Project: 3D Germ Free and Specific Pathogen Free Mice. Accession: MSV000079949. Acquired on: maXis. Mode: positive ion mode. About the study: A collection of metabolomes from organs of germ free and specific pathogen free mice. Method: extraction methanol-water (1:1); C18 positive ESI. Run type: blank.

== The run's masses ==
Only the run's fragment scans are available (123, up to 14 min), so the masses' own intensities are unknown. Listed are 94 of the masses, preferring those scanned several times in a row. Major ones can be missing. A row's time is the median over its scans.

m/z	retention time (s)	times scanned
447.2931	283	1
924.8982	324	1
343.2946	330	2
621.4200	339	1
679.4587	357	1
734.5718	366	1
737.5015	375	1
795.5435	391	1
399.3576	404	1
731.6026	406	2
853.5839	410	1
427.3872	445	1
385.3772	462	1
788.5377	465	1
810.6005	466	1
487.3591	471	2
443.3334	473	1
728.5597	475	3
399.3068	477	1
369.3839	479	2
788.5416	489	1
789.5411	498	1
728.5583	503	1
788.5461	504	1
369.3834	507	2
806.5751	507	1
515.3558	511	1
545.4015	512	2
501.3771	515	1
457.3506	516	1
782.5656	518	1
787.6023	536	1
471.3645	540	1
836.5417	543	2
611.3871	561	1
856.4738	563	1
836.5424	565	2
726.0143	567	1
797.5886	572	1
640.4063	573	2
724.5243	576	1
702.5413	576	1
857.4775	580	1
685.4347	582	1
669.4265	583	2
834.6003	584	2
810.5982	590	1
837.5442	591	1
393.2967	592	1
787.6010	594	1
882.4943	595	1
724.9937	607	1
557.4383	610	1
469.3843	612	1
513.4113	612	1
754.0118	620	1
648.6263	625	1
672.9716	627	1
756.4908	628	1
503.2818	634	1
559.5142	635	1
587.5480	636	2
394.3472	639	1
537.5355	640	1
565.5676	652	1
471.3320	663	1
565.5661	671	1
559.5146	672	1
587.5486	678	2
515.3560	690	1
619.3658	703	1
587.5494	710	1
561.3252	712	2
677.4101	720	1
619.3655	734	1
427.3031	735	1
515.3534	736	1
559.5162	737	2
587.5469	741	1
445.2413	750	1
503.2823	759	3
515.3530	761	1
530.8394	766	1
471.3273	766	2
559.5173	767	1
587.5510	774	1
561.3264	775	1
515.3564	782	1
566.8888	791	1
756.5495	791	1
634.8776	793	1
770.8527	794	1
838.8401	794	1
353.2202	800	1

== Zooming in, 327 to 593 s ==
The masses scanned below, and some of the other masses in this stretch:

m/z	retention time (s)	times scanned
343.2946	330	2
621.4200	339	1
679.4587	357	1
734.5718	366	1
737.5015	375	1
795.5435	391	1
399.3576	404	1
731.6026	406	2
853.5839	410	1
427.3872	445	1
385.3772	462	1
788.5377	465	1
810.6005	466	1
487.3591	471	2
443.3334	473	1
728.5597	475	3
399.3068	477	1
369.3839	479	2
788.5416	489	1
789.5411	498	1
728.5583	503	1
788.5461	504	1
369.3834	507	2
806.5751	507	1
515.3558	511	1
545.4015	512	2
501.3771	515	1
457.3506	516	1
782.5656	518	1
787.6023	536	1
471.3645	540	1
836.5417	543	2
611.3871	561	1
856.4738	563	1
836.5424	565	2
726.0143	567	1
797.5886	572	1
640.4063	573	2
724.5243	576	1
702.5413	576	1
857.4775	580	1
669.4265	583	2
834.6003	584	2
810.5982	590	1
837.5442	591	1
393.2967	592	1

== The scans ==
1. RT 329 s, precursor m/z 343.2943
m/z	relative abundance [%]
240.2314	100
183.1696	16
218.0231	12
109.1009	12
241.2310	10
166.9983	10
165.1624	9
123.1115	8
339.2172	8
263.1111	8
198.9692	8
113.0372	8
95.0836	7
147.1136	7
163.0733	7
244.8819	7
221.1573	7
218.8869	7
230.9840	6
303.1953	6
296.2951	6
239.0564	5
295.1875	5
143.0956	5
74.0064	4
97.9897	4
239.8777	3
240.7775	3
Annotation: The ion is C19H39N2O3+. (p = 1.00). Class: Carboxylic acids and derivatives.
Peaks: 109.1009: C8H13+ | 147.1136: C6H15N2O2+ | 240.2314: C15H30NO+

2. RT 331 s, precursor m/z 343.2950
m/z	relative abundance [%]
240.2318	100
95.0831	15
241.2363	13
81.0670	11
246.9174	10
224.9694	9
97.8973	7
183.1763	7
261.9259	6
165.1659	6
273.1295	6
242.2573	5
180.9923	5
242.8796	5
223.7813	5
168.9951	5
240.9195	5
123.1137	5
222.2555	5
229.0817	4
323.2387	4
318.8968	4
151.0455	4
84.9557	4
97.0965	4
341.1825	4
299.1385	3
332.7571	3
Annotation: The ion is C19H39N2O3+. (p = 1.00). Class: Carboxylic acids and derivatives.
Peaks: 240.2318: C15H30NO+

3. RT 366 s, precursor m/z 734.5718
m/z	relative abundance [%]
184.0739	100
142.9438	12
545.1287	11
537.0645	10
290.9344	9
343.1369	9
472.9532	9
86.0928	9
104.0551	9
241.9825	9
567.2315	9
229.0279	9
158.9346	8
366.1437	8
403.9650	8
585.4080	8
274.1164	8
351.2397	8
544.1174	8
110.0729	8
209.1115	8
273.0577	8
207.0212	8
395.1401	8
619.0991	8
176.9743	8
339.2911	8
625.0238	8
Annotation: Lipid: PC 32:0 (C40H80NO8P, [M+H]+).
Peaks: 184.0739: C5H15NO4P+ | 207.0212: C10H8O3P+ | 339.2911: C21H39O3+

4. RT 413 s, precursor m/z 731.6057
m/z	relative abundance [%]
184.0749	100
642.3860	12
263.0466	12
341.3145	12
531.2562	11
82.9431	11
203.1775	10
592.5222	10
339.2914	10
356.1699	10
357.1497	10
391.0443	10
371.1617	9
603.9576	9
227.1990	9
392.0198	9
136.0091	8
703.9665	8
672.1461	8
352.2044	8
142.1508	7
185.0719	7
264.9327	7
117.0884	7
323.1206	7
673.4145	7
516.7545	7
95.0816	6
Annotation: Level 3: SM 36:1;O2 | C41H83N2O6P | [M+H]+.
Peaks: 184.0749: C12H10NO+ | 341.3145: C20H41N2O2+

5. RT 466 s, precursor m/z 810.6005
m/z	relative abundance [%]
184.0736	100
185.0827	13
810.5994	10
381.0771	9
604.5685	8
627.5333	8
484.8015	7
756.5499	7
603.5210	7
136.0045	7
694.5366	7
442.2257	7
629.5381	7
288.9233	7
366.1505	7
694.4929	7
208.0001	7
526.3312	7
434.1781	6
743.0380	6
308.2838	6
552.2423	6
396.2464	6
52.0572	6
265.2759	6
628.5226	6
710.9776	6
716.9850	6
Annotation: Fragments are those of a phosphatidylcholine. Mass fits PC 38:4, C46H84NO8P, as [M+H]+. Sum composition; the individual chains are not resolved.
Peaks: 184.0736: C5H15NO4P+ | 185.0827: C12H11NO+• | 208.0001: C5H7NO6P+ | 526.3312: C28H49NO6P+ | 604.5685: C39H74NO3+ | 627.5333: C41H71O4+ | 756.5499: C42H79NO8P+ | 810.5994: C46H85NO8P+ (precursor)

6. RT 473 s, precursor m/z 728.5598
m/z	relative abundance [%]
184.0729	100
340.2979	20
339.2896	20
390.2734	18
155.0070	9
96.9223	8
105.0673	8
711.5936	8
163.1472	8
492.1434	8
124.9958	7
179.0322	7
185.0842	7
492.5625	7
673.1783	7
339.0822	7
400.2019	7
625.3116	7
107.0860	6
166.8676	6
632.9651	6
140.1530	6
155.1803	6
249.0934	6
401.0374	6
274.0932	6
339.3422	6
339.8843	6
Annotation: Best ion formula, uncertain: C41H79NO7P+. (p = 0.62). Class: Glycerophospholipids.
Peaks: 107.0860: C8H11+ | 155.1803: C11H23+ | 163.1472: C12H19+ | 184.0729: C5H15NO4P+ | 339.2896: C21H39O3+

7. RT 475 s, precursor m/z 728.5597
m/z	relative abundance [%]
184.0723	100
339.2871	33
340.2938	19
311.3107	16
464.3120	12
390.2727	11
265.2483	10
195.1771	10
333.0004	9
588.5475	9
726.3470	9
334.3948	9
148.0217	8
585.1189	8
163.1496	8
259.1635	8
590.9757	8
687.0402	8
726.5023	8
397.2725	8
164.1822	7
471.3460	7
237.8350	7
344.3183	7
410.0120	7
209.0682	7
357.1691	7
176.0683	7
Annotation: Best ion formula, uncertain: C41H79NO7P+. (p = 0.57). Class: Glycerophospholipids.
Peaks: 184.0723: C5H15NO4P+ | 464.3120: C23H47NO6P+ | 471.3460: C23H52O7P+ | 588.5475: C35H75NO3P+

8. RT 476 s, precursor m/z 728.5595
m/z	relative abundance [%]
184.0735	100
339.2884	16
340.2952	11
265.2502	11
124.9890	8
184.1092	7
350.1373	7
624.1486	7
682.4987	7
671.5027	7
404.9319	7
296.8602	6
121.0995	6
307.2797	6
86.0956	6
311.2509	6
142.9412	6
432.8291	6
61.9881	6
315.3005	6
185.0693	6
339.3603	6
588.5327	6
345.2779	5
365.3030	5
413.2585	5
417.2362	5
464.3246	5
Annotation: Best ion formula, uncertain: C41H79NO7P+. (p = 0.74). Class: Glycerophospholipids.
Peaks: 86.0956: C5H12N+ | 184.0735: C5H15NO4P+ | 184.1092: C6H19NO3P+ | 339.2884: C21H39O3+ | 339.3603: C23H47O+ | 345.2779: C23H37O2+ | 365.3030: C23H41O3+ | 671.5027: C38H72O7P+

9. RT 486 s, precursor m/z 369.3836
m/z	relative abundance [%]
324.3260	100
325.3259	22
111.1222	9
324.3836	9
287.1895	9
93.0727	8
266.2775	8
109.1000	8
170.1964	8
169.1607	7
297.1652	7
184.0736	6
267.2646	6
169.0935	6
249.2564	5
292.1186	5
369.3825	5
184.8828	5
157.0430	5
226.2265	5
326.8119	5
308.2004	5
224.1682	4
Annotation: Likely formula C23H48N2O ([M+H]+, ion C23H49N2O+). (p = 0.81). Class: Fatty Acyls.
Peaks: 324.3260: C21H42NO+ | 369.3825: C23H49N2O+ (precursor)
Candidates for C23H48N2O [M+H]+, with the chance of each: Stearamidopropyl dimethylamine, CCCCCCCCCCCCCCCCCC(=O)NCCCN(C)C, p=0.39 | N-[3-(dimethylamino)propyl]-16-methylheptadecanamide, CC(C)CCCCCCCCCCCCCCC(=O)NCCCN(C)C, p=0.13 | N-[1-(dimethylamino)propan-2-yl]octadecanamide, CCCCCCCCCCCCCCCCCC(=O)NC(C)CN(C)C, p=0.06 | none of these, p=0.42

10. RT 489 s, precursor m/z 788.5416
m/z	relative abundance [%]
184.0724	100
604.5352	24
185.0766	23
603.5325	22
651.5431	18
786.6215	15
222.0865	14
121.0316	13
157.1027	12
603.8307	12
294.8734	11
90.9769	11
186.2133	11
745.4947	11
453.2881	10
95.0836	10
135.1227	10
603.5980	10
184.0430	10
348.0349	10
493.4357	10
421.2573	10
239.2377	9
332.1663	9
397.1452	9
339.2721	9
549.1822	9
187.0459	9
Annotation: Tentatively the lipid PS 36:2 (C42H78NO10P, [M+H]+). (p = 0.57).
Peaks: 184.0724: C5H15NO4P+ | 239.2377: C16H31O+ | 332.1663: C22H22NO2+ | 421.2573: C24H37O6+ | 493.4357: C28H62O4P+ | 603.5325: C39H71O4+

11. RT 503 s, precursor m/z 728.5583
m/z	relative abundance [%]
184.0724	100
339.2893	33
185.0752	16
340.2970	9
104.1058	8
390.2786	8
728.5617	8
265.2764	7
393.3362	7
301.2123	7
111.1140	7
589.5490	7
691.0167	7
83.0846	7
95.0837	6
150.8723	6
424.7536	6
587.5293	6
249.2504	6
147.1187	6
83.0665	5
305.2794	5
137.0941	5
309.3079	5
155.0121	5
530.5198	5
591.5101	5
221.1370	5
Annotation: Best ion formula, uncertain: C41H79NO7P+. (p = 0.74). Class: Glycerophospholipids.
Peaks: 83.0846: C6H11+ | 184.0724: C5H15NO4P+ | 339.2893: C21H39O3+ | 393.3362: C25H45O3+ | 591.5101: C34H72O5P+ | 728.5617: C41H79NO7P+ (precursor)

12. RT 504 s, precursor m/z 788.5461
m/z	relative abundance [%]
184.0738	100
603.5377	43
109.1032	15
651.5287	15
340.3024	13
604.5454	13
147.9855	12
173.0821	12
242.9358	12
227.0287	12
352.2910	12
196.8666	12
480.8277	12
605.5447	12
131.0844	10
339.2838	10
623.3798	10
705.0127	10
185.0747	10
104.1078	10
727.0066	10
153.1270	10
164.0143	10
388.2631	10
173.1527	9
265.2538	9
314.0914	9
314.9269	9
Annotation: PS 36:2, C42H78NO10P, [M+H]+; phosphatidylserine by its class-specific fragments.
Peaks: 153.1270: C10H17O+ | 173.1527: C10H21O2+ | 265.2538: C18H33O+ | 603.5377: C39H71O4+ | 604.5454: C35H75NO4P+

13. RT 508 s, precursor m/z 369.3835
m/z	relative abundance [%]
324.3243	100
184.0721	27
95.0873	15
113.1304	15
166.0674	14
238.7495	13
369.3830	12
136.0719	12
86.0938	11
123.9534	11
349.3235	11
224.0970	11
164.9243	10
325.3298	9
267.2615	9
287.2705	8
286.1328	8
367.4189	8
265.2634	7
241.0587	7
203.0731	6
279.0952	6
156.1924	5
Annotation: Best ion formula, uncertain: C23H49N2O+. This scan alone may not settle the call.

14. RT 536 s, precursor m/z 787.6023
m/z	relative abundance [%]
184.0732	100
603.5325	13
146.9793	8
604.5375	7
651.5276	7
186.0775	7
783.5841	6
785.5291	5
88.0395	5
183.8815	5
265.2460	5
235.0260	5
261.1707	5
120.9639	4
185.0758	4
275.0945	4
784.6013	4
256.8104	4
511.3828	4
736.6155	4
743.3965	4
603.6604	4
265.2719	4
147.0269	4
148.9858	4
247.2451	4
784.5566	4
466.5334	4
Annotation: The ion is C44H85NO8P+. (p = 0.96) Class: Glycerophospholipids. The selected precursor is its M+1 isotope peak.

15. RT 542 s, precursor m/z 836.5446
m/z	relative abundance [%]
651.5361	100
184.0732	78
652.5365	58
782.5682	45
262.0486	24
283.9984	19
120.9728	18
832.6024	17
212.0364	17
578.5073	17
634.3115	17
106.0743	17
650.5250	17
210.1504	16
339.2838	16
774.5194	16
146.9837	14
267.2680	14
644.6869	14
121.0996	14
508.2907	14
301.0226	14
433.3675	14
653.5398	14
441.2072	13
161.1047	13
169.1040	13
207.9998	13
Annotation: Likely the lipid PS 40:6 (C46H78NO10P, [M+H]+).

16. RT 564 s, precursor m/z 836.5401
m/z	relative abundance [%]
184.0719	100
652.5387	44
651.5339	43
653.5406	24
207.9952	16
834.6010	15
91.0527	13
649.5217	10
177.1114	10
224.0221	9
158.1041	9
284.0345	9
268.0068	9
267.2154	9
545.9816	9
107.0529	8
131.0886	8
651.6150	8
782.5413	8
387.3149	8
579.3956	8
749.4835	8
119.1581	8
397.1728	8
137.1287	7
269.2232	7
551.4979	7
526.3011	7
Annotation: PS 40:6, C46H78NO10P, [M+H]+; phosphatidylserine by its class-specific fragments. Sum composition; the individual chains are not resolved.

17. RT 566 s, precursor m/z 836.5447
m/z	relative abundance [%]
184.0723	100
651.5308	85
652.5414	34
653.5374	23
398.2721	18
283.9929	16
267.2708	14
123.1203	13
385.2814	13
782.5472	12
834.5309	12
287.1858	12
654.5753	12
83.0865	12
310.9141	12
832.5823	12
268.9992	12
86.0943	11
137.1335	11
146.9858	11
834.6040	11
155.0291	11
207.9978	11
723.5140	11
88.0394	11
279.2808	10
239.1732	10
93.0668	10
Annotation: Likely the lipid PS 40:6 (C46H78NO10P, [M+H]+). (p = 0.74).
Peaks: 83.0865: C6H11+ | 88.0394: C3H6NO2+ | 137.1335: C10H17+ | 184.0723: C5H15NO4P+ | 283.9929: C7H9O10P+• | 287.1858: C15H27O5+ | 652.5414: C39H75NO4P+ | 782.5472: C44H79O9P+•

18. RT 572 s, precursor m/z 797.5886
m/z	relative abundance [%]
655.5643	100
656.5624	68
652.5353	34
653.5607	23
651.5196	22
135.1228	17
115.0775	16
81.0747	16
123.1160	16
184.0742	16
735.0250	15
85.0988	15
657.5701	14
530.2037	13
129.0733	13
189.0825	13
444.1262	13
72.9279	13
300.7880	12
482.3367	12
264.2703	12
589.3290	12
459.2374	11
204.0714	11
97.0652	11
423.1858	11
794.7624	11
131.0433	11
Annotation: Best ion formula, uncertain: C45H83NO8P+. The selected precursor is its M+1 isotope peak. (p = 0.56)

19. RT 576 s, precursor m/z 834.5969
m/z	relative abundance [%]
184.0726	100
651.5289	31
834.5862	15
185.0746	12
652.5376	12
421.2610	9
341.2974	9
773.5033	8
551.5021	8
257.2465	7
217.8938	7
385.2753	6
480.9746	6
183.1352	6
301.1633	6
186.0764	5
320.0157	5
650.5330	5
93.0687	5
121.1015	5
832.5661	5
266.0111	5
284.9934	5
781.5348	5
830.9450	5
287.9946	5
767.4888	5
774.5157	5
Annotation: phosphatidylcholine; PC 40:6; C48H84NO8P; [M+H]+.
Peaks: 121.1015: C9H13+ | 184.0726: C5H15NO4P+ | 257.2465: C16H33O2+ | 385.2753: C25H37O3+ | 551.5021: C35H67O4+

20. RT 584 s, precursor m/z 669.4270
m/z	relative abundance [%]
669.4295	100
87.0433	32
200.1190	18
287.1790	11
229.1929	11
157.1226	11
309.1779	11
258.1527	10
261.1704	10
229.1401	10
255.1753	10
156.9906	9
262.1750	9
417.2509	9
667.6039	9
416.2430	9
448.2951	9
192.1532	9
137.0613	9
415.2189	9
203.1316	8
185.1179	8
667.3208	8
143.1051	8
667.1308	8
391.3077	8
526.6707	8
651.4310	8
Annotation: Small ions: 157.1226 C9H17O2+, 87.0433 C4H7O2+.

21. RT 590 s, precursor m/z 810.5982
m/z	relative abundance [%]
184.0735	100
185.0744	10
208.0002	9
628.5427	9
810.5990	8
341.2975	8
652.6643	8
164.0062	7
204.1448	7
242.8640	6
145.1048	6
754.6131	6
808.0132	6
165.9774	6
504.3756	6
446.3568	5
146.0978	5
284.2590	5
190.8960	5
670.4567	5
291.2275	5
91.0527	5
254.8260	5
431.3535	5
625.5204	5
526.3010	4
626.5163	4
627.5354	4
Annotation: Fragments are those of a phosphatidylcholine. Mass fits PC 38:4, C46H84NO8P, as [M+H]+.
Peaks: 184.0735: C5H15NO4P+ | 208.0002: C5H7NO6P+ | 284.2590: C17H34NO2+ | 431.3535: C28H47O3+ | 626.5163: C40H68NO4+ | 627.5354: C41H71O4+ | 754.6131: C44H85NO6P+ | 810.5990: C46H85NO8P+ (precursor)

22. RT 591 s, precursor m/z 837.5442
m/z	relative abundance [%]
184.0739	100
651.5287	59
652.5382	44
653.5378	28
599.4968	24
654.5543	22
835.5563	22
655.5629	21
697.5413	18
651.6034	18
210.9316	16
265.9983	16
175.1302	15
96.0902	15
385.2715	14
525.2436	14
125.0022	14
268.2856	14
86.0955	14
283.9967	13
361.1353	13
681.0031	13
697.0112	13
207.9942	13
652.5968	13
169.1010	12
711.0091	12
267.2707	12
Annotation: Tentatively the lipid PS 40:6 (C46H78NO10P, [M+H]+). The selected precursor is its M+1 isotope peak. (p = 0.57)

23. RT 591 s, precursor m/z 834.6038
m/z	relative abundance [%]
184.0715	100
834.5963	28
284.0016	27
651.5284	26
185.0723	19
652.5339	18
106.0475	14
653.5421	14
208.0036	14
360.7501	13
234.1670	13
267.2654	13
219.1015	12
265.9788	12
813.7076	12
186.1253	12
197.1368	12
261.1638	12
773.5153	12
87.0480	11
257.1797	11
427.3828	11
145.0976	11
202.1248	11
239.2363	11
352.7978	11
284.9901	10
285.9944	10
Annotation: The ion is C48H85NO8P+. This scan alone may not settle the call.

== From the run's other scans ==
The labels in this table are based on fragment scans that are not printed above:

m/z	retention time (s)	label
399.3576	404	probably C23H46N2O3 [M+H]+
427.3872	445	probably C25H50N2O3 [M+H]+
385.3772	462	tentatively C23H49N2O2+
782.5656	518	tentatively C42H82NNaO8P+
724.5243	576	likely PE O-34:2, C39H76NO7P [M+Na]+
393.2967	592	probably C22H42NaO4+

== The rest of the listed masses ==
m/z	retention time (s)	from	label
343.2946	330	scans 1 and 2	C19H39N2O3+
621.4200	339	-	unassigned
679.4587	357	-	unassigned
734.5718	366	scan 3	PC 32:0, C40H80NO8P [M+H]+
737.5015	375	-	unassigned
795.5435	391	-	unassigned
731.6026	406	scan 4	SM 36:1;O2, C41H83N2O6P [M+H]+
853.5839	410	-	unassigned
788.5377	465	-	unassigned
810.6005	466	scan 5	PC 38:4, C46H84NO8P [M+H]+
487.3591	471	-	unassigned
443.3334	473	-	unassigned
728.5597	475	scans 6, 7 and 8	tentatively C41H79NO7P+
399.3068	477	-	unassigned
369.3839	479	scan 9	probably C23H48N2O [M+H]+
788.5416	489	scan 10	tentatively PS 36:2, C42H78NO10P [M+H]+
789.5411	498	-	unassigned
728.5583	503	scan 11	tentatively C41H79NO7P+
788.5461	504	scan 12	PS 36:2, C42H78NO10P [M+H]+
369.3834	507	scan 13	tentatively C23H49N2O+
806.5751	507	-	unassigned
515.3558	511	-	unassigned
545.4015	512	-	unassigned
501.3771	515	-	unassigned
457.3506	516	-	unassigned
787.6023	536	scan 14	perhaps an isotope peak of C44H85NO8P+
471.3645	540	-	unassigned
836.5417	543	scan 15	likely PS 40:6, C46H78NO10P [M+H]+
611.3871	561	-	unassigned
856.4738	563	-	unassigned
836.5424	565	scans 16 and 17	PS 40:6, C46H78NO10P [M+H]+
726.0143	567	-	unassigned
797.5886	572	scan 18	perhaps an isotope peak of C45H83NO8P+
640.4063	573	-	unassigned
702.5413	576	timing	probably [M+H]+ of the molecule that gives 724.5243 (likely PE O-34:2)
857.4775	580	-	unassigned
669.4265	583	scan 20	unassigned
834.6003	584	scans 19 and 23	PC 40:6, C48H84NO8P [M+H]+
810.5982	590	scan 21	PC 38:4, C46H84NO8P [M+H]+
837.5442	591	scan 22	perhaps an isotope peak of C46H79NO10P+

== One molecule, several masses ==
- At 576 s, 2 masses probably come from one molecule, likely PE O-34:2 (C39H76NO7P): 724.5243 [M+Na]+ and 702.5413 [M+H]+.